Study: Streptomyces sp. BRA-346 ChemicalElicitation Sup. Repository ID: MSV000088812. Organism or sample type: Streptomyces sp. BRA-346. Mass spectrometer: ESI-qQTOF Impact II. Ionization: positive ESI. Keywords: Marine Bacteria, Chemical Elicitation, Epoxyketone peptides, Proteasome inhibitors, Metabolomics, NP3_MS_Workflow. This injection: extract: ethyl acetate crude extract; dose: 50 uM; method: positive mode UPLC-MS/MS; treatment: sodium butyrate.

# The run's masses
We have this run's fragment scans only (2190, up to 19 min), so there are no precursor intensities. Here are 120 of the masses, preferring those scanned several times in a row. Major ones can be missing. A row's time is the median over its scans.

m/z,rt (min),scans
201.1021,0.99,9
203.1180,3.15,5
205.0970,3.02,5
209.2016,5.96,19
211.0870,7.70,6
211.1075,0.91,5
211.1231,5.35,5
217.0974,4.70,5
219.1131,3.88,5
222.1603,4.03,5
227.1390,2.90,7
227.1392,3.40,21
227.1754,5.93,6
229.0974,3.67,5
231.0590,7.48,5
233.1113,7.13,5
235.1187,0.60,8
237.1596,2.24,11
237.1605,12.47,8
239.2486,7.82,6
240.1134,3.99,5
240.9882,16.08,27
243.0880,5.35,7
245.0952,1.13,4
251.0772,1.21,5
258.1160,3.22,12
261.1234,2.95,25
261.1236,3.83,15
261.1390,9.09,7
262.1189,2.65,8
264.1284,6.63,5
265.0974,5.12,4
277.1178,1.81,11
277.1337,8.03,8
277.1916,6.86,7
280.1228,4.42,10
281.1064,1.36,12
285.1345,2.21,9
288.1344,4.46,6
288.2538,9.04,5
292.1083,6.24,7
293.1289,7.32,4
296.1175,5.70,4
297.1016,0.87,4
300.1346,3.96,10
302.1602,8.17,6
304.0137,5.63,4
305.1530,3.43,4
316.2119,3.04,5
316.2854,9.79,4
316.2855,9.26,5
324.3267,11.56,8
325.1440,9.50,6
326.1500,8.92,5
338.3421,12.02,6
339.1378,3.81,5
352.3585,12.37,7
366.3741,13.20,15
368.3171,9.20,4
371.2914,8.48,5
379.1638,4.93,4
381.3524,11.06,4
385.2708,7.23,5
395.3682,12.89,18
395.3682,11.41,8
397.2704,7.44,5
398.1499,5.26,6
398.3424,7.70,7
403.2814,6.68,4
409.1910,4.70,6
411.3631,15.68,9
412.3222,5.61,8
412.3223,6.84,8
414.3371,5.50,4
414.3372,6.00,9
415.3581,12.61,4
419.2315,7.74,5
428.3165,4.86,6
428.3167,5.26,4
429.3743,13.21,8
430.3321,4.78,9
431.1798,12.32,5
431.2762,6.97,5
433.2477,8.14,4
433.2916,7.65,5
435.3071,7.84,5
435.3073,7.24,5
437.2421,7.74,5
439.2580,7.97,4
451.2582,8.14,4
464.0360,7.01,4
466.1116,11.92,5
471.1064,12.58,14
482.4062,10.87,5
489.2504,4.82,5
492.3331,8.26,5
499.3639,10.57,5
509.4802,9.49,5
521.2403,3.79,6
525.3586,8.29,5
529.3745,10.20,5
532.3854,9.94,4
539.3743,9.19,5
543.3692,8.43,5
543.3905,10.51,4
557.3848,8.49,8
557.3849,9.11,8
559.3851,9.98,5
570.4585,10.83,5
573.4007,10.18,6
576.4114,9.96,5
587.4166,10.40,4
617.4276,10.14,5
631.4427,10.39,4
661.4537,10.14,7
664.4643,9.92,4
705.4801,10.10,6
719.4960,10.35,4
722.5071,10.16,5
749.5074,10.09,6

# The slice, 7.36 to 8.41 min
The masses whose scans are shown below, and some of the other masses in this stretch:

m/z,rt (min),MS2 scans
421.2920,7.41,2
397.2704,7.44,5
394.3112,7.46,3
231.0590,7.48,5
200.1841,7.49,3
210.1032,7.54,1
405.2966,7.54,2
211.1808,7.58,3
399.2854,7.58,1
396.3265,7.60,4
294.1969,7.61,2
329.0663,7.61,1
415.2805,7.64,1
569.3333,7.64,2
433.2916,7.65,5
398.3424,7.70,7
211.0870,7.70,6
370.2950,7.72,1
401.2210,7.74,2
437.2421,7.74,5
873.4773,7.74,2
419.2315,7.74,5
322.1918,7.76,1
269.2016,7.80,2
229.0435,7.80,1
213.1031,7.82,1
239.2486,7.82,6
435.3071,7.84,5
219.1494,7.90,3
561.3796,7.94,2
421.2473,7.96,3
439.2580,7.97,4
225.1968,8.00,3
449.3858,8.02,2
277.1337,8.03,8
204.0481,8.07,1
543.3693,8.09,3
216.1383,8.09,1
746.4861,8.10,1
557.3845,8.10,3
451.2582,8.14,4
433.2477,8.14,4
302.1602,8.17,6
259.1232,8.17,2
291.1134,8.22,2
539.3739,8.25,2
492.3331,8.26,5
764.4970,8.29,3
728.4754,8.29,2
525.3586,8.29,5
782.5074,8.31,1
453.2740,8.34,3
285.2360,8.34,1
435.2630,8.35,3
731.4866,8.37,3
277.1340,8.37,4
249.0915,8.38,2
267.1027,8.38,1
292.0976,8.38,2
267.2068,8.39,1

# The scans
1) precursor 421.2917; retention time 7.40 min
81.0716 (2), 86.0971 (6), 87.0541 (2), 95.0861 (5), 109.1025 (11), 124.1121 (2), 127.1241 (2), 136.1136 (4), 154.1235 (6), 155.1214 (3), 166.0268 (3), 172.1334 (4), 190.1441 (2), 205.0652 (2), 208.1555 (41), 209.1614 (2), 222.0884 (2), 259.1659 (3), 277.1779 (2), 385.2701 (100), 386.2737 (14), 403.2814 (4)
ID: Ion C20H41N2O7+, likely [M+H]+ of C20H40N2O7; structure open.
Peaks:
86.0971: C5H12N+
95.0861: C7H11+
109.1025: C8H13+
154.1235: C9H16NO+
172.1334: C9H18NO2+
208.1555: C9H22NO4+
385.2701: C20H37N2O5+ (loss of 2 H2O)
403.2814: C20H39N2O6+ (loss of H2O)

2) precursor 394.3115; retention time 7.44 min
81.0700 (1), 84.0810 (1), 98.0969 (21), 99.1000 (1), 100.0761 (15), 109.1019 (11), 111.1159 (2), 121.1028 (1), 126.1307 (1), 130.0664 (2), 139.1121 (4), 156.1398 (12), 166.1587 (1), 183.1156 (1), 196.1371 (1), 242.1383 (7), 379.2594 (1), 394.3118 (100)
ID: Ion formula probably C27H40NO+.
Peaks:
81.0700: C6H9+
84.0810: C5H10N+
98.0969: C6H12N+
100.0761: C5H10NO+
109.1019: C8H13+
130.0664: C9H8N+
139.1121: C9H15O+
156.1398: C9H18NO+
394.3118: C27H40NO+ (precursor)

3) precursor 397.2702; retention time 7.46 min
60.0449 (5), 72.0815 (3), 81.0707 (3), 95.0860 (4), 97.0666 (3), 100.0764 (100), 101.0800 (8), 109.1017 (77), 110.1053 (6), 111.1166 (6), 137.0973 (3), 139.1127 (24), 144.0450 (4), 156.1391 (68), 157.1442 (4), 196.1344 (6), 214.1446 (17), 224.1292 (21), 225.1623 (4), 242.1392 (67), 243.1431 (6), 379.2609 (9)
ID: Ion C21H37N2O5+, likely [M+H]+ of C21H36N2O5; structure open.
Peaks:
60.0449: C2H6NO+
95.0860: C7H11+
100.0764: C5H10NO+
109.1017: C8H13+
111.1166: C8H15+
139.1127: C9H15O+
156.1391: C9H18NO+
196.1344: C11H18NO2+
214.1446: C11H20NO3+
224.1292: C12H18NO3+
242.1392: C12H20NO4+
379.2609: C21H35N2O4+ (loss of H2O)

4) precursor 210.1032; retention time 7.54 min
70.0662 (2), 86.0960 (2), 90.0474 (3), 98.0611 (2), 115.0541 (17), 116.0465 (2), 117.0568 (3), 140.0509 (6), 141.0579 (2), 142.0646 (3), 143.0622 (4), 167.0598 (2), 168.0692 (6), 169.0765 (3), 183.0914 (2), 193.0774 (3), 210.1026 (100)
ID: Ion C13H12N3+, likely [M+H]+ of C13H11N3; structure open.
Peaks:
90.0474: C7H6+•
115.0541: C9H7+ (loss of C4H5N3)
140.0509: C10H6N+ (loss of C3H6N2)
141.0579: C10H7N+•
168.0692: C11H8N2+•
169.0765: C11H9N2+ (loss of C2H3N)
193.0774: C13H9N2+ (loss of NH3)
210.1026: C13H12N3+ (precursor)

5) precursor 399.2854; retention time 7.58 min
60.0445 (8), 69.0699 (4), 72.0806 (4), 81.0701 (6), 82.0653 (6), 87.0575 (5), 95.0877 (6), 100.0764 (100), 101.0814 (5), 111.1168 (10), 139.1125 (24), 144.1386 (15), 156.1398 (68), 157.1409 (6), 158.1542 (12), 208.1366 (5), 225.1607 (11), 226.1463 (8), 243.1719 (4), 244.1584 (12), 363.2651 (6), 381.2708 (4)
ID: The ion is C21H39N2O5+.
Peaks:
60.0445: C2H6NO+
81.0701: C6H9+
82.0653: C5H8N+
100.0764: C5H10NO+
111.1168: C8H15+
139.1125: C9H15O+
144.1386: C8H18NO+
156.1398: C9H18NO+
158.1542: C9H20NO+
225.1607: C12H21N2O2+
243.1719: C12H23N2O3+
363.2651: C21H35N2O3+ (loss of 2 H2O)

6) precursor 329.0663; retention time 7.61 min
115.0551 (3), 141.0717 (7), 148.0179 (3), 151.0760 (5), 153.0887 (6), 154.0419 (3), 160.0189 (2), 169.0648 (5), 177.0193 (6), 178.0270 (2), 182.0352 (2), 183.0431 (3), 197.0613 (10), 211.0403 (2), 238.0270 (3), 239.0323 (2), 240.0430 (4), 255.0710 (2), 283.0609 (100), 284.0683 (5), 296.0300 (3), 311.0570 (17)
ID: Ion C17H13O7+, likely [M+H]+ of C17H12O7; structure open.
Peaks:
169.0648: C12H9O+
177.0193: C9H5O4+
197.0613: C13H9O2+
283.0609: C16H11O5+ (loss of CH2O2)
311.0570: C17H11O6+ (loss of H2O)

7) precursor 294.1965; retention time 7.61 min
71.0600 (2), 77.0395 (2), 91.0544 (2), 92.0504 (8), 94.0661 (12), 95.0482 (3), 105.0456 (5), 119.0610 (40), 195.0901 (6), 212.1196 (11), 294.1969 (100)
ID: Ion C19H24N3+, likely [M+H]+ of C19H23N3; structure open. Likely class: Benzene and substituted derivatives.
Chance of each structure for C19H23N3 [M+H]+:
0.35 2-cyclohexyl-1,3-diphenylguanidine, c1ccc(NC(=NC2CCCCC2)Nc2ccccc2)cc1
0.65 not listed
Peaks:
71.0600: C3H7N2+
77.0395: C6H5+
91.0544: C7H7+
92.0504: C6H6N+
94.0661: C6H8N+
105.0456: C6H5N2+
119.0610: C7H7N2+
212.1196: C13H14N3+ (loss of C6H10)
294.1969: C19H24N3+ (precursor)

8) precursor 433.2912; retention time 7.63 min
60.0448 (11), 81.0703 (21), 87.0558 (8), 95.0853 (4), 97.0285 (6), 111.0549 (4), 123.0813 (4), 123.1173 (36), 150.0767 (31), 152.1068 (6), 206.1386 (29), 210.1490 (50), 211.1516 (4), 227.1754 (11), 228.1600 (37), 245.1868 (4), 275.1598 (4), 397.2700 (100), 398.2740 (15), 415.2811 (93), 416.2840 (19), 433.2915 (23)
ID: The ion is C21H41N2O7+.
Peaks:
60.0448: C2H6NO+
81.0703: C6H9+
87.0558: C3H7N2O+
95.0853: C7H11+
97.0285: C5H5O2+
111.0549: C5H7N2O+
123.0813: C8H11O+
123.1173: C9H15+
150.0767: C5H12NO4+
152.1068: C9H14NO+
210.1490: C12H20NO2+
227.1754: C12H23N2O2+
228.1600: C12H22NO3+
245.1868: C12H25N2O3+
397.2700: C21H37N2O5+ (loss of 2 H2O)
415.2811: C21H39N2O6+ (loss of H2O)
433.2915: C21H41N2O7+ (precursor)

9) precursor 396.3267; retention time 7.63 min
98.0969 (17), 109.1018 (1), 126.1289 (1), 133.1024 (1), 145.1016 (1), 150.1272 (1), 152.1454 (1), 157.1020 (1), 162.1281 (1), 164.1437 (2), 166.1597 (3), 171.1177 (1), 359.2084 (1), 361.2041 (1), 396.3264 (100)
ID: Ion formula probably C27H42NO+.
Peaks:
98.0969: C6H12N+
109.1018: C8H13+
126.1289: C8H16N+
133.1024: C10H13+
145.1016: C11H13+
157.1020: C12H13+
164.1437: C11H18N+
166.1597: C11H20N+
171.1177: C13H15+
396.3264: C27H42NO+ (precursor)

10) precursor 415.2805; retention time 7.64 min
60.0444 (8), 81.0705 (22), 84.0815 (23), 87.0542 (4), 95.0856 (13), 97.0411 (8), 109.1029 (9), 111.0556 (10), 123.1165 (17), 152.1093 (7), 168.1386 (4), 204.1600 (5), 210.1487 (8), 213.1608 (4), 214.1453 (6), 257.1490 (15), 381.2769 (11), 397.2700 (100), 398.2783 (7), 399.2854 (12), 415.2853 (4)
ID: The ion is C21H39N2O6+.
Peaks:
60.0444: C2H6NO+
81.0705: C6H9+
84.0815: C5H10N+
95.0856: C7H11+
97.0411: C4H5N2O+
111.0556: C5H7N2O+
123.1165: C9H15+
168.1386: C10H18NO+
204.1600: C10H22NO3+
214.1453: C11H20NO3+
397.2700: C21H37N2O5+ (loss of H2O)
415.2853: C21H39N2O6+ (precursor)

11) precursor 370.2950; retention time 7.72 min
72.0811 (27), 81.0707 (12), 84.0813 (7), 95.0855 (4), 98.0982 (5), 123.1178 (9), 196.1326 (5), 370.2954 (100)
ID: Level 3: C21H39NO4 | [M+H]+ | Methyl 1,2,2,6,6-pentamethyl-4-piperidinyl sebacate or isomer | COC(=O)CCCCCCCCC(=O)OC1CC(C)(C)N(C)C(C)(C)C1.
Peaks:
72.0811: C4H10N+
81.0707: C6H9+
95.0855: C7H11+
123.1178: C9H15+
370.2954: C21H40NO4+ (precursor)

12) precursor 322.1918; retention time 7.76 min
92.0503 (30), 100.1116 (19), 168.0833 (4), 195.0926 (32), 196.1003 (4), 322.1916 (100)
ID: Ion formula probably C20H24N3O+.
Peaks:
92.0503: C6H6N+
100.1116: C6H14N+
195.0926: C13H11N2+
196.1003: C13H12N2+•
322.1916: C20H24N3O+ (precursor)

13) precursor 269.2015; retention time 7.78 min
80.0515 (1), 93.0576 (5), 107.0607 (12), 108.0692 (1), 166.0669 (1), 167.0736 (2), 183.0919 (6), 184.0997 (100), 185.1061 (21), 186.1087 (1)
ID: Best structure, with high confidence: 6PPD, CC(C)CC(C)Nc1ccc(Nc2ccccc2)cc1 (C18H24N2, [M+H]+). Likely class: Organonitrogen compounds.
Chance of each structure for C18H24N2 [M+H]+:
0.96 6PPD, CC(C)CC(C)Nc1ccc(Nc2ccccc2)cc1
0.04 not listed
Peaks:
107.0607: C6H7N2+
183.0919: C12H11N2+ (loss of C6H14)
184.0997: C12H12N2+•

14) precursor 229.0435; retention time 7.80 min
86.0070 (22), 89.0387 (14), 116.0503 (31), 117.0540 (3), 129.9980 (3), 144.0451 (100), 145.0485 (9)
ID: Ion C12H9N2OS+, likely [M+H]+ of C12H8N2OS; structure open. Likely class: Indoles and derivatives.
Peaks:
86.0070: C3H4NS+
89.0387: C7H5+
116.0503: C8H6N+
144.0451: C9H6NO+ (loss of C3H3NS)

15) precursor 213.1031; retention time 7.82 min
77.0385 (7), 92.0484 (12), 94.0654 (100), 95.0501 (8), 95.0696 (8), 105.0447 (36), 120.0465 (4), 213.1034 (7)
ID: [M+H]+ of C13H12N2O, probably 1,3-Diphenylurea, O=C(Nc1ccccc1)Nc1ccccc1. Likely class: Benzene and substituted derivatives.
Chance of each structure for C13H12N2O [M+H]+:
0.89 1,3-Diphenylurea, O=C(Nc1ccccc1)Nc1ccccc1
0.03 N,2-diphenyloxaziridin-3-amine, c1ccc(NC2ON2c2ccccc2)cc1
0.08 not listed
Peaks:
77.0385: C6H5+ phenyl
94.0654: C6H8N+ from *Nc1ccccc1
95.0501: C6H7O+
105.0447: C6H5N2+
213.1034: C13H13N2O+ (precursor)

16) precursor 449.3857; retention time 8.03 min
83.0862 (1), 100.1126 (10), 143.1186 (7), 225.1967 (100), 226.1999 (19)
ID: The ion is C26H49N4O2+. Likely class: Organic carbonic acids and derivatives.
Peaks:
100.1126: C6H14N+
143.1186: C7H15N2O+
225.1967: C13H25N2O+

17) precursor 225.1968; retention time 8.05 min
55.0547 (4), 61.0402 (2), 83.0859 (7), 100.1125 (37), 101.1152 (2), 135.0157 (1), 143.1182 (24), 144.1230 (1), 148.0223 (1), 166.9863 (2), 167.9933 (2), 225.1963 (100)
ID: Best structure, with high confidence: Dicyclohexylurea, O=C(NC1CCCCC1)NC1CCCCC1 (C13H24N2O, [M+H]+). Likely class: Organic carbonic acids and derivatives.
Chance of each structure for C13H24N2O [M+H]+:
0.97 Dicyclohexylurea, O=C(NC1CCCCC1)NC1CCCCC1
0.03 not listed
Peaks:
55.0547: C4H7+
83.0859: C6H11+ from *C1CCCCC1
100.1125: C6H14N+ from *NC1CCCCC1
143.1182: C7H15N2O+ from *NC(=O)NC1CCCCC1
225.1963: C13H25N2O+ (precursor)

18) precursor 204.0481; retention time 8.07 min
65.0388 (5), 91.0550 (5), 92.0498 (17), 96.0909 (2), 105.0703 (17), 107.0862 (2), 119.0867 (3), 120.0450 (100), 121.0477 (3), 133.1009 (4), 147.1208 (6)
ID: The ion is C11H10NOS+. Likely class: Benzene and substituted derivatives.
Peaks:
65.0388: C5H5+
91.0550: C7H7+
92.0498: C6H6N+
105.0703: C8H9+ (loss of C3HNOS)
120.0450: C7H6NO+ (loss of C4H4S)

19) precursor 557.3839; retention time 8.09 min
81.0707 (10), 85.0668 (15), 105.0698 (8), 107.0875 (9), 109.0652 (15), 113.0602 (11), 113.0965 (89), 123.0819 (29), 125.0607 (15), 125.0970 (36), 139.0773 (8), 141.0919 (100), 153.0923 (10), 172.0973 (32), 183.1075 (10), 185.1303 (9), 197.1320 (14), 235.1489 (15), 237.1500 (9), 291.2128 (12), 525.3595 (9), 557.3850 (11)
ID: The ion is C34H53O6+.
Peaks:
81.0707: C6H9+
105.0698: C8H9+
109.0652: C7H9O+
113.0602: C6H9O2+
113.0965: C7H13O+
123.0819: C8H11O+
125.0607: C7H9O2+
125.0970: C8H13O+
141.0919: C8H13O2+
153.0923: C9H13O2+
235.1489: C18H19+
237.1500: C14H21O3+
291.2128: C22H27+
525.3595: C33H49O5+ (loss of CH4O)
557.3850: C34H53O6+ (precursor)

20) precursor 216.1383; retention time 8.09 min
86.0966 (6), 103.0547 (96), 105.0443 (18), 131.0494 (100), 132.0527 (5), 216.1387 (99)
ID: The ion is C14H18NO+.
Peaks:
86.0966: C5H12N+
103.0547: C8H7+
131.0494: C9H7O+ (loss of C5H11N)
216.1387: C14H18NO+ (precursor)

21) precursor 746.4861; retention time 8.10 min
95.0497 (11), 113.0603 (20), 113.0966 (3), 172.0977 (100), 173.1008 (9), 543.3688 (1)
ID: Fragments with one fitting formula: 172.0977 C8H14NO3+, 113.0603 C6H9O2+, 95.0497 C6H7O+. Candidate ion formulas, none certain: C39H72NO10S+ 0.11. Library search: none.

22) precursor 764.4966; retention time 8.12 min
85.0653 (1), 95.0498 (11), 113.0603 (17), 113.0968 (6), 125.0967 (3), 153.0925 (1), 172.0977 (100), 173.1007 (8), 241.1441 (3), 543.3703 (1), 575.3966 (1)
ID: Fragments with one fitting formula: 172.0977 C8H14NO3+, 113.0968 C7H13O+, 113.0603 C6H9O2+, 95.0498 C6H7O+. Formula: undetermined. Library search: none.

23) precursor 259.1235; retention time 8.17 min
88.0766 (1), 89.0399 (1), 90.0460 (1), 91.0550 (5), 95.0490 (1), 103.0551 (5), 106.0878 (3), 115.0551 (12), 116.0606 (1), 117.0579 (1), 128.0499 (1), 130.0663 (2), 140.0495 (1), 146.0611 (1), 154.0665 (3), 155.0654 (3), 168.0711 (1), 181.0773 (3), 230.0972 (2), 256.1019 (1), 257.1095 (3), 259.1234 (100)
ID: The ion is C18H15N2+.
Peaks:
89.0399: C7H5+
91.0550: C7H7+
103.0551: C8H7+
115.0551: C9H7+
128.0499: C9H6N+
130.0663: C9H8N+
140.0495: C10H6N+
154.0665: C11H8N+
181.0773: C12H9N2+ (loss of C6H6)
230.0972: C17H12N+ (loss of CH3N)
259.1234: C18H15N2+ (precursor)

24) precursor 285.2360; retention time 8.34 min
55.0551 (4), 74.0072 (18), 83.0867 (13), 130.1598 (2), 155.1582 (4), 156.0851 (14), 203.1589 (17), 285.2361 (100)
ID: Ion C16H33N2S+, likely [M+H]+ of C16H32N2S; structure open.
Chance of each structure for C16H32N2S [M+H]+:
0.10 CCCCCCCCNC(=S)N(C)C1CCCCC1 (in silico)
0.03 CC(C)CN(CC(C)C)C(=S)N(C)C1CCCCC1 (in silico)
0.87 not listed
Peaks:
55.0551: C4H7+
74.0072: C2H4NS+
83.0867: C6H11+
130.1598: C8H20N+
156.0851: C8H14NS+
203.1589: C10H23N2S+ (loss of C6H10)
285.2361: C16H33N2S+ (precursor)

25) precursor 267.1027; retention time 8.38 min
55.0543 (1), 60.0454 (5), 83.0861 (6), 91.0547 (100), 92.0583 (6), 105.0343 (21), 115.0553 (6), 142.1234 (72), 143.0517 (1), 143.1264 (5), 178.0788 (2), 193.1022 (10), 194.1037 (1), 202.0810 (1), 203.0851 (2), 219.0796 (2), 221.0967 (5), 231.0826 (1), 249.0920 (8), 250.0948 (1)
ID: Ion formula probably C17H15O3+.
Peaks:
91.0547: C7H7+
105.0343: C7H5O+
115.0553: C9H7+
193.1022: C15H13+ (loss of C2H2O3)
221.0967: C16H13O+ (loss of CH2O2)
249.0920: C17H13O2+ (loss of H2O)

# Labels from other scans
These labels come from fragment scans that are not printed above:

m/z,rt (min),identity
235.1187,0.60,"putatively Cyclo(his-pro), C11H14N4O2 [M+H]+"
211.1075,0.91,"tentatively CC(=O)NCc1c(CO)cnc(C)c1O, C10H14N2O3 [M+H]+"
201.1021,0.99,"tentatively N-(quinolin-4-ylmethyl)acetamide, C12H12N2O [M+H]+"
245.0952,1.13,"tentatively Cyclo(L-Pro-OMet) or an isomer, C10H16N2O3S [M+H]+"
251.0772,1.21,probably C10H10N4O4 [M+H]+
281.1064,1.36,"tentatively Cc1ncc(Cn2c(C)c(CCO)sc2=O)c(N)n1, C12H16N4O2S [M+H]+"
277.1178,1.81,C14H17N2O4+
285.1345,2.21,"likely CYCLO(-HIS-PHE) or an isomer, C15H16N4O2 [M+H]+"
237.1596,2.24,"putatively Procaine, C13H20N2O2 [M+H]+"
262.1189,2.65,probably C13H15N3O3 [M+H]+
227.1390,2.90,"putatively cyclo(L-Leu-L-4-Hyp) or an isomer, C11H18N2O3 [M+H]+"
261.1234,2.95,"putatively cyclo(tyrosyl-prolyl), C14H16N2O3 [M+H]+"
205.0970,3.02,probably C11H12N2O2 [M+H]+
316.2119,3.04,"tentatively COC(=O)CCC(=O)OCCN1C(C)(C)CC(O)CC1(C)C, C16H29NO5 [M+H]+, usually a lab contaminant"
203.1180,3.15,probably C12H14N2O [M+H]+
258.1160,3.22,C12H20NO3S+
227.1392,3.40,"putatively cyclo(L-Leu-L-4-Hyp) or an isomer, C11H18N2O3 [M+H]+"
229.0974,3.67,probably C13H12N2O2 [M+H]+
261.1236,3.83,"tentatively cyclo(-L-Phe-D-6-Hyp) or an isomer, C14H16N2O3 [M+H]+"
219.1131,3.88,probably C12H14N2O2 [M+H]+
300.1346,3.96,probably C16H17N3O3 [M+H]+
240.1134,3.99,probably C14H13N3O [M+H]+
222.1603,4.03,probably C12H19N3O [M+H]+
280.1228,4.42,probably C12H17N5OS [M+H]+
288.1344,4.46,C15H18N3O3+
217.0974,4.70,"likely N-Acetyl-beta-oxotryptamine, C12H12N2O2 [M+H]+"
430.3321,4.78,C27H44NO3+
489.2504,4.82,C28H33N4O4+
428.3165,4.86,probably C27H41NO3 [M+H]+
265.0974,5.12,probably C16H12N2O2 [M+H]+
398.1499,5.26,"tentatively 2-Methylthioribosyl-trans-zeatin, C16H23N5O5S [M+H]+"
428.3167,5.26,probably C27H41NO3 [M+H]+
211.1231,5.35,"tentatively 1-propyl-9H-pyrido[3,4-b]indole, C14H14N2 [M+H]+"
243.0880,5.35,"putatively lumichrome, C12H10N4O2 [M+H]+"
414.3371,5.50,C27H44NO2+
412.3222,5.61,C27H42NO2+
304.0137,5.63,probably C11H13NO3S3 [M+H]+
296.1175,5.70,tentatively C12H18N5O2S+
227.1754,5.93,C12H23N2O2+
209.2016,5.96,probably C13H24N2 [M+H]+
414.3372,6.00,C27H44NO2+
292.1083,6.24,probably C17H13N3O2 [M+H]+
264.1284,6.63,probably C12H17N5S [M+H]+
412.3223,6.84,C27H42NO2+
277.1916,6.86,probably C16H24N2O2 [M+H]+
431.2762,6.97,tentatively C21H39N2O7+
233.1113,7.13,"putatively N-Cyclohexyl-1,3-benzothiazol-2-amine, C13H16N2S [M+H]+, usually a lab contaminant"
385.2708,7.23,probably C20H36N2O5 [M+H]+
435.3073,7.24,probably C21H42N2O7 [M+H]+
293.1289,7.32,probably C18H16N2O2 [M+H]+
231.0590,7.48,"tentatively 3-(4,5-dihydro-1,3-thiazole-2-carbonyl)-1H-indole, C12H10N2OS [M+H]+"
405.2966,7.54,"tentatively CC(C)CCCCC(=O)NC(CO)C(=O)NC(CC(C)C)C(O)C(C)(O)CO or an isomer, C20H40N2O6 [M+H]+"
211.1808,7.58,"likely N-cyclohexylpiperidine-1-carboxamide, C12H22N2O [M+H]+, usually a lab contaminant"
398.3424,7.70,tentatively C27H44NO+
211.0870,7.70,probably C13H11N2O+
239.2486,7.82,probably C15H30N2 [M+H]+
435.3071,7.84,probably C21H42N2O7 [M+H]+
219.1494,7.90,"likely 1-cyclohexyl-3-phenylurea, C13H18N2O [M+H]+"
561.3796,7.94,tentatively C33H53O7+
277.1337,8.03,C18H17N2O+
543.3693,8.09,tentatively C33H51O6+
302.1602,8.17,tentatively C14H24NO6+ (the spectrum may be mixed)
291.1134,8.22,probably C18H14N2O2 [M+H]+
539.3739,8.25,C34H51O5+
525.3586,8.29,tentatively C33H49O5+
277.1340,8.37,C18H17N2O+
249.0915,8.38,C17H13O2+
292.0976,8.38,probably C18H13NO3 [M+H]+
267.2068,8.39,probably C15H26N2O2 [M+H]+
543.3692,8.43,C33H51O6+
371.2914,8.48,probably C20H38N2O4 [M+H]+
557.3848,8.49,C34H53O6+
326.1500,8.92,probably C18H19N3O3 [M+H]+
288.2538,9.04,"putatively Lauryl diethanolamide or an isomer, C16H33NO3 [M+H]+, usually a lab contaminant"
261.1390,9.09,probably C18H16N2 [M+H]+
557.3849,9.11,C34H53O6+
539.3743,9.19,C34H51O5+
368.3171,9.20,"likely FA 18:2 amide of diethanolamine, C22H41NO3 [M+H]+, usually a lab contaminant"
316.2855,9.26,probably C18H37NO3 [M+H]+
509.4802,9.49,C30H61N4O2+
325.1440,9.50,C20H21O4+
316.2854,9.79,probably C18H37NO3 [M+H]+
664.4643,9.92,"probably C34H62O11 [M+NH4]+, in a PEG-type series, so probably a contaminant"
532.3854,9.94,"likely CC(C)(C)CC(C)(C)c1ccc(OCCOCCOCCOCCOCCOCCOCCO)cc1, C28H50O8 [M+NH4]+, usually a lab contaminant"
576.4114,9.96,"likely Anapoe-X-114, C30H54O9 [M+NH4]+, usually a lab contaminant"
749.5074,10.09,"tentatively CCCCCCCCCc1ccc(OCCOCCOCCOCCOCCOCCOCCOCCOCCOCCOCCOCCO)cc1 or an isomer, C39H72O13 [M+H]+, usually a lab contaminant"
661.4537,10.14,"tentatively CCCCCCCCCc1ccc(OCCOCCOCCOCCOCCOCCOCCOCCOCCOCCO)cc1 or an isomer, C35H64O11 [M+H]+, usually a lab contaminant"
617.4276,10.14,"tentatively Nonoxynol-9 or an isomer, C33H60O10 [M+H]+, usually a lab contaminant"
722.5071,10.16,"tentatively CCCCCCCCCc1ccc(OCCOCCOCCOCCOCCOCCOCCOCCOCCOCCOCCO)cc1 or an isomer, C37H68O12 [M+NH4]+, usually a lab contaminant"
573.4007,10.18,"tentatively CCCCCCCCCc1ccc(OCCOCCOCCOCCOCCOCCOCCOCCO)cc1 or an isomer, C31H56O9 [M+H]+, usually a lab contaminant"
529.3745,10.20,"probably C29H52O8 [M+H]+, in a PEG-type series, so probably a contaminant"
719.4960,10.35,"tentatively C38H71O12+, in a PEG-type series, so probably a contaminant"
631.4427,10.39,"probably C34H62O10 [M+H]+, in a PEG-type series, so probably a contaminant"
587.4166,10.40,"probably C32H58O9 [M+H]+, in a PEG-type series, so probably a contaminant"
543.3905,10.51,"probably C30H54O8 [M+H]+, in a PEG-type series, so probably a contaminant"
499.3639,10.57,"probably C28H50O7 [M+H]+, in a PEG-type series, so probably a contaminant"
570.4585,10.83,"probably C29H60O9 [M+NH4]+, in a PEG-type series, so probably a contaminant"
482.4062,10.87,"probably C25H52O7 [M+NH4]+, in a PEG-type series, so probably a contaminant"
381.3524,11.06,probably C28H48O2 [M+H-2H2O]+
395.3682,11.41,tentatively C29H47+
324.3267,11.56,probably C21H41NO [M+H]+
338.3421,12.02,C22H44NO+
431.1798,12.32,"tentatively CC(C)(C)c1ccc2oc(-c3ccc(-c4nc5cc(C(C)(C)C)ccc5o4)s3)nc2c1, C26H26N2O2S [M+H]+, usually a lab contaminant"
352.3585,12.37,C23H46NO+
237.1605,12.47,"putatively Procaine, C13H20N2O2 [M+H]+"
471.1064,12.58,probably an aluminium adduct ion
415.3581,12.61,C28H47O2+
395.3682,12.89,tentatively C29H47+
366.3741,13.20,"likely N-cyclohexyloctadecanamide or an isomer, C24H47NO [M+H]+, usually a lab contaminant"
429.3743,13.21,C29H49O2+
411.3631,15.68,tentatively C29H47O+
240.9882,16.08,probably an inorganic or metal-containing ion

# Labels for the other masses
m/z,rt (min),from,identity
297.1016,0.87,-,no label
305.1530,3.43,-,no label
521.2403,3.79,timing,probably [2M+H]+ of the molecule that gives 261.1236 (tentatively cyclo(-L-Phe-D-6-Hyp) or an isomer)
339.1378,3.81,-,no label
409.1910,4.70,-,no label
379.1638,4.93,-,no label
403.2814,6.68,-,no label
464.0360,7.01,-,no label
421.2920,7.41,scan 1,probably C20H40N2O7 [M+H]+
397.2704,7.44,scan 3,probably C21H36N2O5 [M+H]+
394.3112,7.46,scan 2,tentatively C27H40NO+
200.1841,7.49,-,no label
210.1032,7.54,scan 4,probably C13H11N3 [M+H]+
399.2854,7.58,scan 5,C21H39N2O5+
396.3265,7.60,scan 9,tentatively C27H42NO+
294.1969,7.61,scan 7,probably C19H23N3 [M+H]+
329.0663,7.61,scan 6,probably C17H12O7 [M+H]+
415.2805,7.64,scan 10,C21H39N2O6+
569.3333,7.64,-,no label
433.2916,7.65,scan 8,C21H41N2O7+
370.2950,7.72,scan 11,"tentatively Methyl 1,2,2,6,6-pentamethyl-4-piperidinyl sebacate or an isomer, C21H39NO4 [M+H]+, usually a lab contaminant"
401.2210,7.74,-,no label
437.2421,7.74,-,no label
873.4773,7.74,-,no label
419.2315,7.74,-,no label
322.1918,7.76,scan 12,tentatively C20H24N3O+
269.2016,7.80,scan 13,"6PPD, C18H24N2 [M+H]+, usually a lab contaminant"
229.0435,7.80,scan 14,probably C12H8N2OS [M+H]+
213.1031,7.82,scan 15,"likely 1,3-Diphenylurea, C13H12N2O [M+H]+, usually a lab contaminant"
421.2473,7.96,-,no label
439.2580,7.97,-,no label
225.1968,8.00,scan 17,"Dicyclohexylurea, C13H24N2O [M+H]+, usually a lab contaminant"
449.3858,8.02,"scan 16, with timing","probably [2M+H]+ of the molecule that gives 225.1968 (Dicyclohexylurea), usually a lab contaminant"
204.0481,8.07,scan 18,C11H10NOS+
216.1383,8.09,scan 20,C14H18NO+
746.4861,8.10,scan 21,no label
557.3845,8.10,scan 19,C34H53O6+
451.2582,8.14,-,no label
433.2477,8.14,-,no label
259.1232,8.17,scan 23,C18H15N2+
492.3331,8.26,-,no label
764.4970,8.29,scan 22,no label
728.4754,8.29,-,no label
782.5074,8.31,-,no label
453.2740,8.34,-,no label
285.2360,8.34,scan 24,probably C16H32N2S [M+H]+
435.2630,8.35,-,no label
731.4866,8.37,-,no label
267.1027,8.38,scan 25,tentatively C17H15O3+
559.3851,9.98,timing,"probably [M+H]+ of the molecule that gives 576.4114 (likely Anapoe-X-114), usually a lab contaminant"
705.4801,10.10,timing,"probably [M+H]+ of the molecule that gives 722.5071 (C37H68O12), usually a lab contaminant"
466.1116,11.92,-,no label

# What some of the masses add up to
- At 3.83 min, 2 masses probably come from one molecule, tentatively cyclo(-L-Phe-D-6-Hyp) or an isomer (C14H16N2O3): 261.1236 [M+H]+ and 521.2403 [2M+H]+.
- At 8.00 min, 2 masses probably come from one molecule, Dicyclohexylurea (C13H24N2O), usually a lab contaminant: 225.1968 [M+H]+ and 449.3858 [2M+H]+.
- At 9.96 min, 2 masses probably come from one molecule, likely Anapoe-X-114 (C30H54O9), usually a lab contaminant: 576.4114 [M+NH4]+ and 559.3851 [M+H]+.
- At 10.16 min, 2 masses probably come from one molecule, tentatively CCCCCCCCCc1ccc(OCCOCCOCCOCCOCCOCCOCCOCCOCCOCCOCCO)cc1 or an isomer (C37H68O12), usually a lab contaminant: 722.5071 [M+NH4]+ and 705.4801 [M+H]+.